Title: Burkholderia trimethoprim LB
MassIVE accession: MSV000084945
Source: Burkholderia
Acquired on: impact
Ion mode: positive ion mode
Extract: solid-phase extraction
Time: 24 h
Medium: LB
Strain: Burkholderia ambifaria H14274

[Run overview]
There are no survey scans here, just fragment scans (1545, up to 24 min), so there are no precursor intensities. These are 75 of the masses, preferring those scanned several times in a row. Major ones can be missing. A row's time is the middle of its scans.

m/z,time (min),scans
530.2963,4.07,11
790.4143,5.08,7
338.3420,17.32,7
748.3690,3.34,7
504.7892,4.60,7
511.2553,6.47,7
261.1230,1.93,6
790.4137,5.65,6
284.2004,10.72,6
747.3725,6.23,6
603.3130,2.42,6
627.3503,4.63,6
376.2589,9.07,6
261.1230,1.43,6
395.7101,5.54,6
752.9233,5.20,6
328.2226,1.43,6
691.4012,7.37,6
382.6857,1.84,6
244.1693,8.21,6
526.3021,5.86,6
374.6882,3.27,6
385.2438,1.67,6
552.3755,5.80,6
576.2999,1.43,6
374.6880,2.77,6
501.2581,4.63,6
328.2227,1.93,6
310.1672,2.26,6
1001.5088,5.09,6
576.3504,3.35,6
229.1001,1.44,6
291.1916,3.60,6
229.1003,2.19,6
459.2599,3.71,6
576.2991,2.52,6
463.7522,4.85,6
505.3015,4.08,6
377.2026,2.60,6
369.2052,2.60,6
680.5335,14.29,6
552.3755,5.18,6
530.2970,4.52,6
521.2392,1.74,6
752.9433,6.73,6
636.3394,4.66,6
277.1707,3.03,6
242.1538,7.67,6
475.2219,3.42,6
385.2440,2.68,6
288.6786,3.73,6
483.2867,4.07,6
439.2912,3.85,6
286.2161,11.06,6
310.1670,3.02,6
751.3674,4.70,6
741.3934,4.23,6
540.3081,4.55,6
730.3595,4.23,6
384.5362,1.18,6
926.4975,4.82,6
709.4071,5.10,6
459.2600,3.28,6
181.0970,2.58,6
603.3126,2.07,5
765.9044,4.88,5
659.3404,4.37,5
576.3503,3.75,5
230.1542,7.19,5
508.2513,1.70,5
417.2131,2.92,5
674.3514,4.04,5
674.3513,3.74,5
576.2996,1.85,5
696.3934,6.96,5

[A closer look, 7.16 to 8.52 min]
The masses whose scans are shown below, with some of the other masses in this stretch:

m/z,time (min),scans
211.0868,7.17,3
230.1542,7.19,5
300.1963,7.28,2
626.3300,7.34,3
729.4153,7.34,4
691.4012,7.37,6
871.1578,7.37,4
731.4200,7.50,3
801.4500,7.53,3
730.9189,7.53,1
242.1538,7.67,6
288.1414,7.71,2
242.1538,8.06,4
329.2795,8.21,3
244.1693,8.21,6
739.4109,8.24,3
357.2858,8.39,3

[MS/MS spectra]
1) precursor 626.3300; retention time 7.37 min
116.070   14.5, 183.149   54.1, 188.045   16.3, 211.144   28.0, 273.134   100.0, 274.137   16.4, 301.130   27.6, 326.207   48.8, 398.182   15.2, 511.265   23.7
Ion C31H44N7O7+, likely [M+H]+ of C31H43N7O7; structure open. Estimated probability 0.75.
Assigned peaks:
- 116.070 C5H10NO2+
- 188.045 C9H6N3O2+
- 211.144 C11H19N2O2+
- 273.134 C14H17N4O2+
- 398.182 C20H24N5O4+
- 511.265 C26H35N6O5+

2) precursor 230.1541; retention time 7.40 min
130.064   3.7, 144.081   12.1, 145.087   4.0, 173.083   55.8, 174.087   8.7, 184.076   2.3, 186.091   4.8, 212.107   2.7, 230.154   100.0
Tentatively 3-Methyl-2-pentyl-1H-quinolin-4-one, CCCCCc1[nH]c2ccccc2c(=O)c1C (C15H19NO, [M+H]+). Estimated probability 0.61. Likely class: Quinolines and derivatives.
Assigned peaks:
- 130.064 C9H8N+
- 144.081 C10H10N+ (C5H10O lost)
- 173.083 C11H11NO+•
- 186.091 C12H12NO+ (C3H8 lost)
- 230.154 C15H20NO+ precursor
Structure candidates for C15H19NO [M+H]+, most likely first:
- 3-Methyl-2-pentyl-1H-quinolin-4-one, CCCCCc1[nH]c2ccccc2c(=O)c1C 61%
- 1-Methyl-2-pentyl-4(1H)-quinolinone, CCCCCc1cc(=O)c2ccccc2n1C 4%
- 2-methyl-3-pentyl-1H-quinolin-4-one, CCCCCc1c(C)[nH]c2ccccc2c1=O 4%
- none of these 31%

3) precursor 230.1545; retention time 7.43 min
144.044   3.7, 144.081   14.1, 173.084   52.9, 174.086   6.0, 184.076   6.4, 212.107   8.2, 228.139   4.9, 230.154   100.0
Tentatively 3-Methyl-2-pentyl-1H-quinolin-4-one, CCCCCc1[nH]c2ccccc2c(=O)c1C (C15H19NO, [M+H]+). Estimated probability 0.56. Likely class: Quinolines and derivatives.
Assigned peaks:
- 144.044 C9H6NO+ (C6H14 lost)
- 144.081 C10H10N+ (C5H10O lost)
- 173.084 C11H11NO+•
- 230.154 C15H20NO+ precursor
Structure candidates for C15H19NO [M+H]+, most likely first:
- 3-Methyl-2-pentyl-1H-quinolin-4-one, CCCCCc1[nH]c2ccccc2c(=O)c1C 56%
- 2-methyl-3-pentyl-1H-quinolin-4-one, CCCCCc1c(C)[nH]c2ccccc2c1=O 12%
- 4-methoxy-2-pentylquinoline, CCCCCc1cc(OC)c2ccccc2n1 5%
- 1-Methyl-2-pentyl-4(1H)-quinolinone, CCCCCc1cc(=O)c2ccccc2n1C 4%
- none of these 23%

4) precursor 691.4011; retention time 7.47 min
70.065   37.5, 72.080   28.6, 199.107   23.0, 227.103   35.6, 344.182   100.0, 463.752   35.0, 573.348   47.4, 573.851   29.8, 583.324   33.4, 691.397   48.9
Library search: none. No formula scored well. Low-mass fragments fit 72.080 C4H10N+, 70.065 C4H8N+.

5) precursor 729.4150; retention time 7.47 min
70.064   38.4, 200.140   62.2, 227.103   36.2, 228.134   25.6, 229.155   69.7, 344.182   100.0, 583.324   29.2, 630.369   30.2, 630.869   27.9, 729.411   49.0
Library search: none. No formula scored well. Low-mass fragments fit 70.064 C4H8N+.

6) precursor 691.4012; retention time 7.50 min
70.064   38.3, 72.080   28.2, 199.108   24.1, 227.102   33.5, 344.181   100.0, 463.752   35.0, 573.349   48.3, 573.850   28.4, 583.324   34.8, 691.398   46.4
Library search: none. No formula scored well. Low-mass fragments fit 72.080 C4H10N+, 70.064 C4H8N+.

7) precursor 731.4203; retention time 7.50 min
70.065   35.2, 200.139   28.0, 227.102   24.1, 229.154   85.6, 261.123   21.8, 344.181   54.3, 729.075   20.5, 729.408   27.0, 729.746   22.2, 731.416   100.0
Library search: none. No formula scored well. Low-mass fragments fit 70.065 C4H8N+.

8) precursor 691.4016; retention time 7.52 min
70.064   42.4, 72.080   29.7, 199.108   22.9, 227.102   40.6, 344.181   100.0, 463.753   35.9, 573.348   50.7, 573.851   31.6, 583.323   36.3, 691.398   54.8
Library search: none. No formula scored well. Low-mass fragments fit 72.080 C4H10N+, 70.064 C4H8N+.

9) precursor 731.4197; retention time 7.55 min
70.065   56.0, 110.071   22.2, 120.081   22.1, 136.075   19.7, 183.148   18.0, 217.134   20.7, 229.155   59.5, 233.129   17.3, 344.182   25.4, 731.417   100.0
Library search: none. No formula scored well. Low-mass fragments fit 136.075 C8H10NO+, 120.081 C8H10N+, 110.071 C5H8N3+, 70.065 C4H8N+.

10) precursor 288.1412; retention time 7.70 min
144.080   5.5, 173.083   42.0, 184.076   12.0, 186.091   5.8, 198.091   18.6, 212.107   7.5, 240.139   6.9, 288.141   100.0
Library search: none. Ranked ion formulas (unconfirmed): C17H22NOS+, score 0.70. The first would be C17H21NOS as [M+H]+. Assuming C17H22NOS+: fragment formulas: 212.107 C14H14NO+, 198.091 C13H12NO+, 186.091 C12H12NO+, 184.076 C12H10NO+, 144.080 C10H10N+.

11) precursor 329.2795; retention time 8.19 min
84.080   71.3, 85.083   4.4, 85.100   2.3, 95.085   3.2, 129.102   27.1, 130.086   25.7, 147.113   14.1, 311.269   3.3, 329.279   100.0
Tentatively Lauroyl Lysine, CCCCCCCCCCCC(=O)NCCCCC(N)C(=O)O or a related isomer (C18H36N2O3, [M+H]+). Estimated probability 0.63. Likely class: Carboxylic acids and derivatives.
Assigned peaks:
- 84.080 C5H10N+
- 95.085 C7H11+
- 129.102 C6H13N2O+
- 130.086 C6H12NO2+
- 147.113 C6H15N2O2+
- 311.269 C18H35N2O2+ (H2O lost)
- 329.279 C18H37N2O3+ precursor

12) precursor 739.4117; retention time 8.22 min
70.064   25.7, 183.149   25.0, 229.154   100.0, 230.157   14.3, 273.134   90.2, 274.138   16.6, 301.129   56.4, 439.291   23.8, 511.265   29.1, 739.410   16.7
Ion C37H55N8O8+, likely [M+H]+ of C37H54N8O8; structure open. Estimated probability 0.84. Likely class: Carboxylic acids and derivatives.
Assigned peaks:
- 70.064 C4H8N+
- 229.154 C11H21N2O3+
- 273.134 C14H17N4O2+
- 301.129 C15H17N4O3+
- 511.265 C26H35N6O5+
- 739.410 C37H55N8O8+ precursor

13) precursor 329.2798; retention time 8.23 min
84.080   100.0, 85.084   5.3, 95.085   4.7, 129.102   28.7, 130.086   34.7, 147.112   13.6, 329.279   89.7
Tentatively Lauroyl Lysine, CCCCCCCCCCCC(=O)NCCCCC(N)C(=O)O or a related isomer (C18H36N2O3, [M+H]+). Estimated probability 0.64. Likely class: Carboxylic acids and derivatives.
Assigned peaks:
- 84.080 C5H10N+
- 95.085 C7H11+
- 129.102 C6H13N2O+
- 130.086 C6H12NO2+
- 147.112 C6H15N2O2+
- 329.279 C18H37N2O3+ precursor

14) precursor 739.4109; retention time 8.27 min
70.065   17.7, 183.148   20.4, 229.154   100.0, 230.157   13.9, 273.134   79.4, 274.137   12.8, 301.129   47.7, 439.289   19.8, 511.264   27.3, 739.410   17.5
Ion C37H55N8O8+, likely [M+H]+ of C37H54N8O8; structure open. Estimated probability 0.84. Likely class: Carboxylic acids and derivatives.
Assigned peaks:
- 70.065 C4H8N+
- 229.154 C11H21N2O3+
- 273.134 C14H17N4O2+
- 439.289 C22H39N4O5+
- 511.264 C26H35N6O5+
- 739.410 C37H55N8O8+ precursor

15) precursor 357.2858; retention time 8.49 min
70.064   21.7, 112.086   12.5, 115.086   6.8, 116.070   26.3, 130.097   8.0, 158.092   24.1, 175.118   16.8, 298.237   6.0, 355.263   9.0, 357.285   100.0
Tentatively Arg-C12:0, CCCCCCCCCCCC(=O)NC(CCCNC(=N)N)C(=O)O or a related isomer (C18H36N4O3, [M+H]+). Estimated probability 0.68. Likely class: Carboxylic acids and derivatives.
Assigned peaks:
- 70.064 C4H8N+
- 112.086 C5H10N3+
- 115.086 C5H11N2O+
- 116.070 C5H10NO2+
- 130.097 C5H12N3O+
- 158.092 C6H12N3O2+
- 175.118 C6H15N4O2+
- 298.237 C17H32NO3+ (CH5N3 lost)
- 357.285 C18H37N4O3+ precursor

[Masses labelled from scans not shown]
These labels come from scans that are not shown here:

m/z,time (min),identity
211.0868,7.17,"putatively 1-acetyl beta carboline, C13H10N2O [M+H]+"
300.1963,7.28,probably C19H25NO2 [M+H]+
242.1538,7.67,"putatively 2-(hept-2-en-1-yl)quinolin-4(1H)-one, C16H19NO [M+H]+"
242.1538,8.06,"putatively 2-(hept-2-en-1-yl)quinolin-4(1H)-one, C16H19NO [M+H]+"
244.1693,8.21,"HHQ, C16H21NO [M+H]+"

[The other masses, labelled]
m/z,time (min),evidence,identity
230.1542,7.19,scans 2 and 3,"tentatively 3-Methyl-2-pentyl-1H-quinolin-4-one, C15H19NO [M+H]+"
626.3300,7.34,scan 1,probably C31H43N7O7 [M+H]+
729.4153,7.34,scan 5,no label
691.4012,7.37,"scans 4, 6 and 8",no label
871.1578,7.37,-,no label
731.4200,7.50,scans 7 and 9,no label
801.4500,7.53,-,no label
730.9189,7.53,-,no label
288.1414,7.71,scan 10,no label
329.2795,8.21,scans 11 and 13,"tentatively Lauroyl Lysine or an isomer, C18H36N2O3 [M+H]+"
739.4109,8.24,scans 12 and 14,probably C37H54N8O8 [M+H]+
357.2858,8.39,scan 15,"tentatively Arg-C12:0 or an isomer, C18H36N4O3 [M+H]+"